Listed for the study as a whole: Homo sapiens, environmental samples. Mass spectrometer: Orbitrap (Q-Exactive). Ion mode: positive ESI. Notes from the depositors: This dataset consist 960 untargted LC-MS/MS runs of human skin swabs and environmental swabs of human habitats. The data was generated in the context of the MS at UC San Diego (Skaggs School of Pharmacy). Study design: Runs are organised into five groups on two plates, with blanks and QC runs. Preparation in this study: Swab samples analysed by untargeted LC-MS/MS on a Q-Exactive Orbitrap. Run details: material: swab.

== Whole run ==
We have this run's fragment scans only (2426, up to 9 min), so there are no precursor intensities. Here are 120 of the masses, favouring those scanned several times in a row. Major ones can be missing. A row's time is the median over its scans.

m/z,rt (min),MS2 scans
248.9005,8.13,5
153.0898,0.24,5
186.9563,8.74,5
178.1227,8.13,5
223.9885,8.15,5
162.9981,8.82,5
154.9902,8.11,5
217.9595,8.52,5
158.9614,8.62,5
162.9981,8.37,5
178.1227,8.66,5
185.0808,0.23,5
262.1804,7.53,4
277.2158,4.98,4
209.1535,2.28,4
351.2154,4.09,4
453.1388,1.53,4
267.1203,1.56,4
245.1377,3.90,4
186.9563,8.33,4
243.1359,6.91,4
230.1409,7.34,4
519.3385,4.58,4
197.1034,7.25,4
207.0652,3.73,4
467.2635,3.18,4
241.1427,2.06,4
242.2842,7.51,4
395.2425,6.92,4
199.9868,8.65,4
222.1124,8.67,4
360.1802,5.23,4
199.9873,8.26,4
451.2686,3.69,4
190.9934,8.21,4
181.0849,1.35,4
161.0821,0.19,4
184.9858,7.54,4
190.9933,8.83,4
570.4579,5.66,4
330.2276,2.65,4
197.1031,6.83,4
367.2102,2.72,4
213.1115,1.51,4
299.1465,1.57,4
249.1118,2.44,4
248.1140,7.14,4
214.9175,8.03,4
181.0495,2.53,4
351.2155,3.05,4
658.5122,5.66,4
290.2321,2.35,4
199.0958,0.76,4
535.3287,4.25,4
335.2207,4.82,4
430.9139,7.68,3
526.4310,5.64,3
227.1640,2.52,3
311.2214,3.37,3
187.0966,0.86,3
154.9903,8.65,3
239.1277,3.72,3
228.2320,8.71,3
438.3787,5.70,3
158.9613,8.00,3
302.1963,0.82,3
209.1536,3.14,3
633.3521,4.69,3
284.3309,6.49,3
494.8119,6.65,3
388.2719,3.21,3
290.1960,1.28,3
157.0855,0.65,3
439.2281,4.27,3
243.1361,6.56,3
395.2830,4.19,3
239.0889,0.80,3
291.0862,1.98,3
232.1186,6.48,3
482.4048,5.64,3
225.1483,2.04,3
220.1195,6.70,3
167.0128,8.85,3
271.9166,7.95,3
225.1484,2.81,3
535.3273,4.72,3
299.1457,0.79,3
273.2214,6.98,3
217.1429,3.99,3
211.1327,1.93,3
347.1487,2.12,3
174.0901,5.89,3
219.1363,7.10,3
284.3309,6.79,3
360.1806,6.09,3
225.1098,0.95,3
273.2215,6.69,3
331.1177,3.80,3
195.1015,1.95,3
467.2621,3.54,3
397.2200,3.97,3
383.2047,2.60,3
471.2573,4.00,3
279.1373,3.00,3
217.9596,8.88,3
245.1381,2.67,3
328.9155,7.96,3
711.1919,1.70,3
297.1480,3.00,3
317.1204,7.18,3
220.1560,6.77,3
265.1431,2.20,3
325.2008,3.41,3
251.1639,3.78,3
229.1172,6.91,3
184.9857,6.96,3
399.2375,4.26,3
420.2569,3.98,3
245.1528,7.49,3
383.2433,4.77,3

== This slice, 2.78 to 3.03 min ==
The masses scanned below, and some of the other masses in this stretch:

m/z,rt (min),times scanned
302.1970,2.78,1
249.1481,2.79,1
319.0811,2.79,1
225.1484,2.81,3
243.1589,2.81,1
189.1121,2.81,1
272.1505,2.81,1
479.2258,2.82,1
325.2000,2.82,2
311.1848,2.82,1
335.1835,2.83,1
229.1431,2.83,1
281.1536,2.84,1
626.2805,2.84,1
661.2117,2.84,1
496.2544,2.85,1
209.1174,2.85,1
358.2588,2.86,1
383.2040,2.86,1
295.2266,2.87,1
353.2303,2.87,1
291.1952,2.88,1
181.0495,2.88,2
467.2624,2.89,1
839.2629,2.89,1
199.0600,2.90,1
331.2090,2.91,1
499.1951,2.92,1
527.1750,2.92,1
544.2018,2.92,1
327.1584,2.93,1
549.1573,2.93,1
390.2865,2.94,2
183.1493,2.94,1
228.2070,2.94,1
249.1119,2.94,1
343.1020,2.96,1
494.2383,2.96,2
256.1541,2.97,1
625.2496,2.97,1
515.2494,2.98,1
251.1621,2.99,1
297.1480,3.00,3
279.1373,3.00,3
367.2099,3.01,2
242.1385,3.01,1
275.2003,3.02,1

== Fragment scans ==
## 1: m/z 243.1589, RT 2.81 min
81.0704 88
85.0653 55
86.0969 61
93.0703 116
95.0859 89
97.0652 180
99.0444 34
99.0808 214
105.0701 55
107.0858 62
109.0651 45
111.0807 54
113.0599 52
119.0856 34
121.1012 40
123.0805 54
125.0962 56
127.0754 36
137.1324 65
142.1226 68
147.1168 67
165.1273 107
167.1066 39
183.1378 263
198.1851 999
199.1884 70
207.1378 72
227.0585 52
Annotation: C13H23O4+; most likely C13H22O4 as [M+H]+. No structure assigned. Some main peaks are unassigned, so the spectrum may be mixed.

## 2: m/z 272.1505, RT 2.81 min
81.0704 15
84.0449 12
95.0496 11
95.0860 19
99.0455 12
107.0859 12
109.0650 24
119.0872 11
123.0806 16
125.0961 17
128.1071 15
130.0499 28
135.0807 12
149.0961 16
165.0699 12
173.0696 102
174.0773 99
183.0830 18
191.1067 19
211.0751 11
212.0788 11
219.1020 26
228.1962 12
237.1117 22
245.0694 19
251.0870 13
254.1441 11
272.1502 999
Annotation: [M+H]+ of C14H17N5O; best candidate, uncertain: 1,N6-4-Oxo-(2E)-nonenal-adenine, CCCCCC(=O)Cc1cnc2c3[nH]cnc3ncn12.
Peak formulas, by exact mass: 81.0704: C6H9+; 84.0449: C4H6NO+; 95.0496: C6H7O+; 95.0860: C7H11+; 107.0859: C8H11+; 109.0650: C7H9O+; 128.1071: C7H14NO+; 149.0961: C10H13O+; 173.0696: C8H7N5+•; 174.0773: C8H8N5+; 272.1502: C14H18N5O+ precursor
Candidates for C14H17N5O [M+H]+, with the chance of each: 1,N6-4-Oxo-(2E)-nonenal-adenine, CCCCCC(=O)Cc1cnc2c3[nH]cnc3ncn12 (0.68); not listed (0.32)

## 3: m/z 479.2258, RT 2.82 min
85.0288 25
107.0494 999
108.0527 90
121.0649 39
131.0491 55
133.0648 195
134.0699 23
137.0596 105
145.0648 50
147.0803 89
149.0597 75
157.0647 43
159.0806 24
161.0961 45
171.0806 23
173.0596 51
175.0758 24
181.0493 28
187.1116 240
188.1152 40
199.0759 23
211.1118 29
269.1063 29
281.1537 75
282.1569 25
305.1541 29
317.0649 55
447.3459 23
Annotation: [M+H]+ of C25H34O9; a weak lead is OCC1OC(OC(CCc2ccc(O)cc2)CC(O)CCc2ccc(O)cc2)C(O)C(O)C1O or something close to it.
Peak formulas, by exact mass: 107.0494: C7H7O+; 131.0491: C9H7O+; 133.0648: C9H9O+; 137.0596: C8H9O2+; 145.0648: C10H9O+; 147.0803: C10H11O+; 149.0597: C9H9O2+; 157.0647: C11H9O+; 161.0961: C11H13O+; 173.0596: C11H9O2+; 187.1116: C13H15O+; 281.1537: C19H21O2+
Candidates for C25H34O9 [M+H]+, with the chance of each: OCC1OC(OC(CCc2ccc(O)cc2)CC(O)CCc2ccc(O)cc2)C(O)C(O)C1O (0.19); not listed (0.81)

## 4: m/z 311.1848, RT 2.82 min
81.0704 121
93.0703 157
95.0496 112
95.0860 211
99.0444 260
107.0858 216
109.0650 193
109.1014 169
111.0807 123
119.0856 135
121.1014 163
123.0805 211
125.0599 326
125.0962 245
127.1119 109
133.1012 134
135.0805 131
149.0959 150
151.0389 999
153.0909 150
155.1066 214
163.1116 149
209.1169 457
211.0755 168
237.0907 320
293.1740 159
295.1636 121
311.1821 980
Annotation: Losses from the precursor: H2O to 293.1740. Tentative formulas, best first: C17H27O5+, score 0.89. Under C17H27O5+: peaks explained: 293.1740 C17H25O4+, 209.1169 C12H17O3+, 163.1116 C11H15O+, 155.1066 C9H15O2+, 153.0909 C9H13O2+, 151.0389 C8H7O3+, 149.0959 C10H13O+, 133.1012 C10H13+, 127.1119 C8H15O+, 125.0599 C7H9O2+, 121.1014 C9H13+, 119.0856 C9H11+, 111.0807 C7H11O+, 109.1014 C8H13+, 109.0650 C7H9O+, 107.0858 C8H11+, 99.0444 C5H7O2+, 95.0860 C7H11+, 95.0496 C6H7O+, 93.0703 C7H9+, 81.0704 C6H9+. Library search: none. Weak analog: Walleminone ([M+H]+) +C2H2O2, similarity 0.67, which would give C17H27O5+.

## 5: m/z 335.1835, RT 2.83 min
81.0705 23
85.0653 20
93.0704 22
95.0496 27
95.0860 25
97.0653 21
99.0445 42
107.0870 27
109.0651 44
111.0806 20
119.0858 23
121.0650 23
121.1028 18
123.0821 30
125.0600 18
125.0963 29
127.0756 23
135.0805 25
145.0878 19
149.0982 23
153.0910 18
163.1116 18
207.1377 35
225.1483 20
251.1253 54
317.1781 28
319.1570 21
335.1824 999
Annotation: C17H28NaO5+; most likely C17H28O5 as [M+Na]+. No structure assigned. This scan alone may not settle the call.
Peak formulas, by exact mass: 81.0705: C6H9+; 85.0653: C5H9O+; 93.0704: C7H9+; 95.0496: C6H7O+; 95.0860: C7H11+; 97.0653: C6H9O+; 99.0445: C5H7O2+; 109.0651: C7H9O+; 111.0806: C7H11O+; 119.0858: C9H11+; 121.0650: C8H9O+; 125.0600: C7H9O2+; 127.0756: C7H11O2+; 153.0910: C9H13O2+; 163.1116: C11H15O+; 207.1377: C13H19O2+; 225.1483: C13H21O3+; 251.1253: C12H20NaO4+; 335.1824: C17H28NaO5+ precursor

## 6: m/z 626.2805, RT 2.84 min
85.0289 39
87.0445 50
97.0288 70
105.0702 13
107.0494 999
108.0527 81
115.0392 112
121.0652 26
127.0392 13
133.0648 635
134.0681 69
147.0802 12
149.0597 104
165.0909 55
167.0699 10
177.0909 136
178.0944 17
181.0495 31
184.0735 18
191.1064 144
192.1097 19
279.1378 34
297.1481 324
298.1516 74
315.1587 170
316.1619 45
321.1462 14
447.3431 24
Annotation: C30H44NO13+; most likely C30H40O13 as [M+NH4]+. No structure assigned. Likely class: Diarylheptanoids.
Peak formulas, by exact mass: 87.0445: C4H7O2+; 97.0288: C5H5O2+; 107.0494: C7H7O+; 115.0392: C5H7O3+; 133.0648: C9H9O+; 149.0597: C9H9O2+; 165.0909: C10H13O2+; 177.0909: C11H13O2+; 191.1064: C12H15O2+; 297.1481: C19H21O3+; 315.1587: C19H23O4+
Candidates for C30H40O13 [M+NH4]+, with the chance of each: O=C(CCc1ccc(O)cc1)CC(CCc1ccc(O)cc1)OC1OC(CO)C(O)C(O)C1OC1OCC(O)(CO)C1O (0.05); O=C(CCc1ccc(O)cc1)CC(CCc1ccc(O)cc1)OC1OC(COC2OC(CO)C(O)C2O)C(O)C(O)C1O (0.04); O=C(CCc1ccc(O)cc1)CC(CCc1ccc(O)cc1)OC1OC(COC2OCC(O)(CO)C2O)C(O)C(O)C1O (0.04); O=C(CCc1ccc(O)cc1)CC(CCc1ccc(O)cc1)OC1OCC(O)C(OC2OC(CO)C(O)C(O)C2O)C1O (0.03); not listed (0.84)

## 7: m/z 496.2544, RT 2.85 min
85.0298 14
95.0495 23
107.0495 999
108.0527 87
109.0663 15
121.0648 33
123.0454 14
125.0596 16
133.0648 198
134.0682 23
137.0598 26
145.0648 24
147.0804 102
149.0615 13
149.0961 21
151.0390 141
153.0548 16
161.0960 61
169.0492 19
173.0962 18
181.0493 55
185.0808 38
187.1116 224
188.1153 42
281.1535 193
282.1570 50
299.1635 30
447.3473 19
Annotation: [M+NH4]+ of C25H34O9; a weak lead is OCC1OC(OC(CCc2ccc(O)cc2)CC(O)CCc2ccc(O)cc2)C(O)C(O)C1O or something close to it.
Peak formulas, by exact mass: 107.0495: C7H7O+; 133.0648: C9H9O+; 147.0804: C10H11O+; 151.0390: C8H7O3+; 161.0960: C11H13O+; 181.0493: C9H9O4+; 187.1116: C13H15O+

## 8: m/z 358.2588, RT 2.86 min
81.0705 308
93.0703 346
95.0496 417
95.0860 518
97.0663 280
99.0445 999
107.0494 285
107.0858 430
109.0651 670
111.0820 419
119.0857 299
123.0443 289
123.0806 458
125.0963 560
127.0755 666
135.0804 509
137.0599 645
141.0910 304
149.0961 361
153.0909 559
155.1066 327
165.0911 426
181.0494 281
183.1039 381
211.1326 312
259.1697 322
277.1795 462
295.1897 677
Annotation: Tentative composition C19H36NO5+. This scan alone may not settle the call.
Peak formulas, by exact mass: 81.0705: C6H9+; 93.0703: C7H9+; 95.0496: C6H7O+; 95.0860: C7H11+; 99.0445: C5H7O2+; 107.0494: C7H7O+; 107.0858: C8H11+; 109.0651: C7H9O+; 119.0857: C9H11+; 123.0443: C7H7O2+; 127.0755: C7H11O2+; 137.0599: C8H9O2+; 141.0910: C8H13O2+; 149.0961: C10H13O+; 153.0909: C9H13O2+; 155.1066: C9H15O2+; 165.0911: C10H13O2+; 181.0494: C9H9O4+; 183.1039: C13H13N+•; 211.1326: C12H19O3+; 259.1697: C17H23O2+; 277.1795: C17H25O3+; 295.1897: C17H27O4+

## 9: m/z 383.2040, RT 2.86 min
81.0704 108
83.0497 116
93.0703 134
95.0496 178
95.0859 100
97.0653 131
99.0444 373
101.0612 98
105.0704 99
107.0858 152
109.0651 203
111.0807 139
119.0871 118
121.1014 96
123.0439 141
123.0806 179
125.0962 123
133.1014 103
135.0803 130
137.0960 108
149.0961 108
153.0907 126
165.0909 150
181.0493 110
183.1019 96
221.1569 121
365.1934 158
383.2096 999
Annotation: Losses from the precursor: H2O to 365.1934. Tentative formulas, best first: C24H31O2S+, score 0.52; C18H32NaO7+, score 0.37. Under C24H31O2S+: assigned ions: 365.1934 C24H29OS+, 165.0909 C10H13O2+, 153.0907 C9H13O2+, 149.0961 C10H13O+, 137.0960 C9H13O+, 133.1014 C10H13+, 123.0439 C7H7O2+, 121.1014 C9H13+, 111.0807 C7H11O+, 109.0651 C7H9O+, 107.0858 C8H11+, 105.0704 C8H9+, 99.0444 C5H7O2+, 97.0653 C6H9O+, 95.0859 C7H11+, 95.0496 C6H7O+, 93.0703 C7H9+, 83.0497 C5H7O+, 81.0704 C6H9+. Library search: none.

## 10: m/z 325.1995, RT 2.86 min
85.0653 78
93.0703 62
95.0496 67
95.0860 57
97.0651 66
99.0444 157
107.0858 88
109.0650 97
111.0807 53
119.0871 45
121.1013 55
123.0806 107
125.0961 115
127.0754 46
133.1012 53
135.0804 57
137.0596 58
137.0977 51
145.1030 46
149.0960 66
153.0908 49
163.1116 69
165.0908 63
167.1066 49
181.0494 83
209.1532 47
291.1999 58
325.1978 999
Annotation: Fragments with one fitting formula: 149.0960 C10H13O+, 133.1012 C10H13+, 127.0754 C7H11O2+, 121.1013 C9H13+, 111.0807 C7H11O+, 109.0650 C7H9O+, 107.0858 C8H11+, 99.0444 C5H7O2+, 97.0651 C6H9O+, 95.0860 C7H11+, 95.0496 C6H7O+, 93.0703 C7H9+, 85.0653 C5H9O+. Tentative formulas, best first: C18H29O5+, score 0.22. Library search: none.

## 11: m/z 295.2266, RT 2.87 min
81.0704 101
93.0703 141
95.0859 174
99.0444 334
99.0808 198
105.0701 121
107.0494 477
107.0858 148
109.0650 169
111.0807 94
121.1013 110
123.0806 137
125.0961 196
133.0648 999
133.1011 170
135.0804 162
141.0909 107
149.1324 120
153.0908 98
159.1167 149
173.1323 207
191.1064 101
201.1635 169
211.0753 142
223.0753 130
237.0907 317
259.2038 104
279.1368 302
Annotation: C18H31O3+; most likely C18H30O3 as [M+H]+. No structure assigned.
Peak formulas, by exact mass: 81.0704: C6H9+; 93.0703: C7H9+; 95.0859: C7H11+; 99.0444: C5H7O2+; 99.0808: C6H11O+; 105.0701: C8H9+; 107.0494: C7H7O+; 107.0858: C8H11+; 109.0650: C7H9O+; 111.0807: C7H11O+; 121.1013: C9H13+; 133.0648: C9H9O+; 133.1011: C10H13+; 141.0909: C8H13O2+; 149.1324: C11H17+; 153.0908: C9H13O2+; 159.1167: C12H15+; 201.1635: C15H21+

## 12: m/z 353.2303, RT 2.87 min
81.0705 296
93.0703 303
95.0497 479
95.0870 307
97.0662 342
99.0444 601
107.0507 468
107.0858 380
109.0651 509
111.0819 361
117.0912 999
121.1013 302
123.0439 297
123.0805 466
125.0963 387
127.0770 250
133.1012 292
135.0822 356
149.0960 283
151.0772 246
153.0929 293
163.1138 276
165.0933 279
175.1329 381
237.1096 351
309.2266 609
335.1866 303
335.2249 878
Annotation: Fragments with one fitting formula: 149.0960 C10H13O+, 133.1012 C10H13+, 123.0439 C7H7O2+, 121.1013 C9H13+, 117.0912 C6H13O2+, 109.0651 C7H9O+, 107.0858 C8H11+, 99.0444 C5H7O2+, 95.0497 C6H7O+, 93.0703 C7H9+, 81.0705 C6H9+. Formula: undetermined. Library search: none.

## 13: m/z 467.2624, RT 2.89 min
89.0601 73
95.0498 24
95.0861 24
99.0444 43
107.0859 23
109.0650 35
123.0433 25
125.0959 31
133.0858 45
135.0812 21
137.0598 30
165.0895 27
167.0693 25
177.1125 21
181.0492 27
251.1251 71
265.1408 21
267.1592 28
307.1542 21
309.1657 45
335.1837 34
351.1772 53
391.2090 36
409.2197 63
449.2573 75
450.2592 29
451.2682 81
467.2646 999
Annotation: Fragments with one fitting formula: 133.0858 C6H13O3+, 109.0650 C7H9O+, 107.0859 C8H11+, 99.0444 C5H7O2+, 95.0861 C7H11+, 95.0498 C6H7O+, 89.0601 C4H9O2+. Often a marker: 133.0858 (polyethylene glycol unit), 89.0601 (polyethylene glycol unit); isomers are possible. Formula: undetermined. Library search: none.

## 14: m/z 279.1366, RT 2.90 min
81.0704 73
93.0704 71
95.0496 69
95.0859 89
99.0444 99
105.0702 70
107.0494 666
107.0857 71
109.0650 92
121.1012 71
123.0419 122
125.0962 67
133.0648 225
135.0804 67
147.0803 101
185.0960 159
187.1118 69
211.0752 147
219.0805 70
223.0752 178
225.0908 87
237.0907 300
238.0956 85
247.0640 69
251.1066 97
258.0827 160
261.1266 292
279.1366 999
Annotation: Tentative composition C19H19O2+. This scan alone may not settle the call.
Peak formulas, by exact mass: 81.0704: C6H9+; 93.0704: C7H9+; 95.0496: C6H7O+; 95.0859: C7H11+; 99.0444: C5H7O2+; 105.0702: C8H9+; 107.0494: C7H7O+; 107.0857: C8H11+; 109.0650: C7H9O+; 121.1012: C9H13+; 133.0648: C9H9O+; 147.0803: C10H11O+; 185.0960: C13H13O+; 187.1118: C13H15O+; 211.0752: C14H11O2+; 219.0805: C16H11O+; 223.0752: C15H11O2+; 225.0908: C15H13O2+; 237.0907: C16H13O2+; 251.1066: C17H15O2+; 261.1266: C19H17O+; 279.1366: C19H19O2+ precursor

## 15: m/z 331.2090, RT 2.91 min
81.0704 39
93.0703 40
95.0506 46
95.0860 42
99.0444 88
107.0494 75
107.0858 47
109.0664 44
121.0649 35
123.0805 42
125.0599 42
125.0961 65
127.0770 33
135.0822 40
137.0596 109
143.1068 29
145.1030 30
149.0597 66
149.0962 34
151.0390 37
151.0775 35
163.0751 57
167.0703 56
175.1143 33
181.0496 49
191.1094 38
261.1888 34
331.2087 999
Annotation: Composition C15H32NaO6+; not identified further. This ion alone may not settle the call.

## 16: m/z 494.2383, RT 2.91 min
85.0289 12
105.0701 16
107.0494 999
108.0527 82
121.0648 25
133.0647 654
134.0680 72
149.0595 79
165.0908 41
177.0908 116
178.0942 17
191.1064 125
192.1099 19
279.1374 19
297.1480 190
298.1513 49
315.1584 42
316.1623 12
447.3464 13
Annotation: Neutral formula C25H32O9 ([M+NH4]+); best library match 1,7-bis(4-hydroxyphenyl)-5-[(2R,3R,4S,5S,6R)-3,4,5-trihydroxy-6-(hydroxymethyl)oxan-2-yl]oxyheptan-3-one, SMILES C(=O)(CCc1ccc(O)cc1)CC(CCc1ccc(O)cc1)OC1OC(CO)C(O)C(O)C1O. Stereochemistry is not determined.
Peak formulas, by exact mass: 85.0289: C4H5O2+; 105.0701: C8H9+; 107.0494: C7H7O+; 121.0648: C8H9O+; 133.0647: C9H9O+; 149.0595: C9H9O2+; 165.0908: C10H13O2+; 177.0908: C11H13O2+; 191.1064: C12H15O2+; 297.1480: C19H21O3+; 315.1584: C19H23O4+

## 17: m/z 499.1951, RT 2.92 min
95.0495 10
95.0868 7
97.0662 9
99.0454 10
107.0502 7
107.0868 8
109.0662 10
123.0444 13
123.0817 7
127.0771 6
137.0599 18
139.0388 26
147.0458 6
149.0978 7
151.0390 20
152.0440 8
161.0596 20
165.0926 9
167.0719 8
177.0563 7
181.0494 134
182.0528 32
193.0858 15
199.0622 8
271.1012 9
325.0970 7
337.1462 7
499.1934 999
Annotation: Appears at about the same time as scan 16, and together they fit one molecule, C25H32O9, as [M+NH4]+ there and [M+Na]+ here. Going by this scan only: Fragments with one fitting formula: 123.0444 C7H7O2+, 95.0495 C6H7O+. Formula: undetermined. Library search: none.

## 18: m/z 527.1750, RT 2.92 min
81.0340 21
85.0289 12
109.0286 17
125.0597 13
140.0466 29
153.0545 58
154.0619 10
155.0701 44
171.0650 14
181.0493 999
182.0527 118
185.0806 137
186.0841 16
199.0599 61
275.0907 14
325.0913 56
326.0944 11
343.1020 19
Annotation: [M+H]+ of C24H30O13; a weak lead is COc1cc(C(=O)OCC2OC(Oc3cc(OC)c(OC)c(OC)c3)C(O)C(O)C2O)cc(OC)c1O or something close to it. Likely class: Tannins.
Peak formulas, by exact mass: 153.0545: C8H9O3+; 155.0701: C8H11O3+; 181.0493: C9H9O4+; 185.0806: C9H13O4+; 199.0599: C9H11O5+; 325.0913: C15H17O8+
Candidates for C24H30O13 [M+H]+, with the chance of each: COc1cc(C(=O)OCC2OC(Oc3cc(OC)c(OC)c(OC)c3)C(O)C(O)C2O)cc(OC)c1O (0.12); COc1cc(OC)c(OC2OC(COC(=O)c3cc(OC)c(O)c(OC)c3)C(O)C(O)C2O)c(OC)c1 (in silico) (0.04); not listed (0.84)

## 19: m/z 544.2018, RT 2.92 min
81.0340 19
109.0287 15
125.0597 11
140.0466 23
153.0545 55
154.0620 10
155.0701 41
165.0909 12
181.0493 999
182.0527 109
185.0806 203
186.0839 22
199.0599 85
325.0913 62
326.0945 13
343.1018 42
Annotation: Elutes with scan 18, and together they fit one molecule, C24H30O13, as [M+H]+ there and [M+NH4]+ here. [M+NH4]+ of C24H30O13; a weak lead is COc1cc(C(=O)OCC2OC(Oc3cc(OC)c(OC)c(OC)c3)C(O)C(O)C2O)cc(OC)c1O or something close to it.
Peak formulas, by exact mass: 153.0545: C8H9O3+; 155.0701: C8H11O3+; 181.0493: C9H9O4+; 185.0806: C9H13O4+; 199.0599: C9H11O5+; 325.0913: C15H17O8+; 343.1018: C15H19O9+
Candidates for C24H30O13 [M+NH4]+, with the chance of each: COc1cc(C(=O)OCC2OC(Oc3cc(OC)c(OC)c(OC)c3)C(O)C(O)C2O)cc(OC)c1O (0.38); not listed (0.62)

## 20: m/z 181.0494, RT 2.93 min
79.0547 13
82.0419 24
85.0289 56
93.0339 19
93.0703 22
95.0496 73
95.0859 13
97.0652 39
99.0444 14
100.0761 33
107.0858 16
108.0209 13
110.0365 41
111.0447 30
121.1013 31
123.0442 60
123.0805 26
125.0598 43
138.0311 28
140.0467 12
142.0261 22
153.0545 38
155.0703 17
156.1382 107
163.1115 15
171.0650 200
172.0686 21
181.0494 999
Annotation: Composition C9H9O4+; not identified further. May be an in-source fragment.
Peak formulas, by exact mass: 79.0547: C6H7+; 85.0289: C4H5O2+; 93.0339: C6H5O+; 93.0703: C7H9+; 95.0496: C6H7O+; 97.0652: C6H9O+; 99.0444: C5H7O2+; 110.0365: C6H6O2+•; 111.0447: C6H7O2+; 123.0442: C7H7O2+; 125.0598: C7H9O2+; 138.0311: C7H6O3+•; 142.0261: C6H6O4+•; 153.0545: C8H9O3+; 181.0494: C9H9O4+ precursor

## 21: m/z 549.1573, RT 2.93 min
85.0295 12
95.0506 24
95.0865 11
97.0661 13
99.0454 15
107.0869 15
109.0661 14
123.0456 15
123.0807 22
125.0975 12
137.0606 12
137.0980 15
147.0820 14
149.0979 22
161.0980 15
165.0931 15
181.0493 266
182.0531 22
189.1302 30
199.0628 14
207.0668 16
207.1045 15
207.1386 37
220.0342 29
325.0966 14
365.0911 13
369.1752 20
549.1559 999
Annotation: Comes out with scan 18, and together they fit one molecule, C24H30O13, as [M+H]+ there and [M+Na]+ here. So this ion is probably C24H30NaO13+.
Peak formulas, by exact mass: 95.0865: C7H11+; 137.0606: C8H9O2+; 181.0493: C9H9O4+; 207.1386: C13H19O2+; 220.0342: C9H9NaO5+•; 549.1559: C24H30NaO13+ precursor

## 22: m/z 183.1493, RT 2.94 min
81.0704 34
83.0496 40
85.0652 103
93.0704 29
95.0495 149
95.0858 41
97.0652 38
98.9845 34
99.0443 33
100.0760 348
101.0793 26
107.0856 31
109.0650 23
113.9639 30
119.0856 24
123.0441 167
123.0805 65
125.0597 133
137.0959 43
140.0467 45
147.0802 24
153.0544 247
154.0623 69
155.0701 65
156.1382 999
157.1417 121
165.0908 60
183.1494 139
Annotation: C10H19N2O+; most likely C10H18N2O as [M+H]+. No structure assigned.
Peak formulas, by exact mass: 85.0652: C5H9O+; 95.0495: C6H7O+; 95.0858: C7H11+; 100.0760: C5H10NO+; 137.0959: C9H13O+; 156.1382: C9H18NO+; 183.1494: C10H19N2O+ precursor

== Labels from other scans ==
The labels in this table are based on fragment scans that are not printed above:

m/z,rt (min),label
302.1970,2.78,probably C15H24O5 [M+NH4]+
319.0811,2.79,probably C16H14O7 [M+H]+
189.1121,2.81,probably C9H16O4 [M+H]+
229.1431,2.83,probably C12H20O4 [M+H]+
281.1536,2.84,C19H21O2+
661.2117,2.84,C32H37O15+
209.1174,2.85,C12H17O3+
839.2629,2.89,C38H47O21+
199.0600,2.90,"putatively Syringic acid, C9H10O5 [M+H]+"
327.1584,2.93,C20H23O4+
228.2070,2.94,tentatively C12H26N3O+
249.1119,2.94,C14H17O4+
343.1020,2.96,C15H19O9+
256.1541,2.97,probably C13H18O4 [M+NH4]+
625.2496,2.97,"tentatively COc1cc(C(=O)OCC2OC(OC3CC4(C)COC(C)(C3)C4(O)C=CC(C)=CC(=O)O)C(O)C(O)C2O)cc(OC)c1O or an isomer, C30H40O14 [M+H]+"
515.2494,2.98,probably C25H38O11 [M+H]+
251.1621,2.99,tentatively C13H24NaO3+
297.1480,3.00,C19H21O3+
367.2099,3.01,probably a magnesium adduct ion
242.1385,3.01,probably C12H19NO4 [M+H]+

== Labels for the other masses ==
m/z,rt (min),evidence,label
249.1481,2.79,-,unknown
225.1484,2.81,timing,probably [M+H-H2O]+ of the molecule that gives 243.1589 (C13H22O4)
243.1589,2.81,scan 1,probably C13H22O4 [M+H]+ (the spectrum may be mixed)
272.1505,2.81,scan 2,"tentatively 1,N6-4-Oxo-(2E)-nonenal-adenine, C14H17N5O [M+H]+"
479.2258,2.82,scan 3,"tentatively OCC1OC(OC(CCc2ccc(O)cc2)CC(O)CCc2ccc(O)cc2)C(O)C(O)C1O or an isomer, C25H34O9 [M+H]+"
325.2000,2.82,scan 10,unknown
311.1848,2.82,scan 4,unknown
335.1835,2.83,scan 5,probably C17H28O5 [M+Na]+
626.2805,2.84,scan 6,probably C30H40O13 [M+NH4]+
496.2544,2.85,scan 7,"tentatively OCC1OC(OC(CCc2ccc(O)cc2)CC(O)CCc2ccc(O)cc2)C(O)C(O)C1O or an isomer, C25H34O9 [M+NH4]+"
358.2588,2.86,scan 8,tentatively C19H36NO5+
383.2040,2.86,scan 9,unknown
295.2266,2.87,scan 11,probably C18H30O3 [M+H]+
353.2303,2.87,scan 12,unknown
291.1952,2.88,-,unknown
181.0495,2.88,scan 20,C9H9O4+
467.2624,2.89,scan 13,unknown
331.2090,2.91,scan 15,probably C15H32NaO6+
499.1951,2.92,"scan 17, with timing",probably [M+Na]+ of the molecule that gives 494.2383 (C25H32O9)
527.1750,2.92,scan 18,"tentatively COc1cc(C(=O)OCC2OC(Oc3cc(OC)c(OC)c(OC)c3)C(O)C(O)C2O)cc(OC)c1O or an isomer, C24H30O13 [M+H]+"
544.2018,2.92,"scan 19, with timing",probably [M+NH4]+ of the molecule that gives 527.1750 (C24H30O13)
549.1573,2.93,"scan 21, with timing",probably [M+Na]+ of the molecule that gives 527.1750 (C24H30O13)
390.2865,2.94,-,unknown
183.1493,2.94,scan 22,probably C10H18N2O [M+H]+
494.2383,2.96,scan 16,"putatively 1,7-bis(4-hydroxyphenyl)-5-[(2R,3R,4S,5S,6R)-3,4,5-trihydroxy-6-(hydroxymethyl)oxan-2-yl]oxyheptan-3-one or an isomer, C25H32O9 [M+NH4]+"
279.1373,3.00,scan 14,tentatively C19H19O2+
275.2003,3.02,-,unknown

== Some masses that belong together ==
- At 2.81 min, 2 masses probably come from one molecule, C13H22O4: 243.1589 [M+H]+ and 225.1484 [M+H-H2O]+.
- At 2.92 min, 3 masses probably come from one molecule, tentatively COc1cc(C(=O)OCC2OC(Oc3cc(OC)c(OC)c(OC)c3)C(O)C(O)C2O)cc(OC)c1O or an isomer (C24H30O13): 527.1750 [M+H]+, 549.1573 [M+Na]+ and 544.2018 [M+NH4]+.
- At 2.96 min, 2 masses probably come from one molecule, putatively 1,7-bis(4-hydroxyphenyl)-5-[(2R,3R,4S,5S,6R)-3,4,5-trihydroxy-6-(hydroxymethyl)oxan-2-yl]oxyheptan-3-one or an isomer (C25H32O9): 494.2383 [M+NH4]+ and 499.1951 [M+Na]+.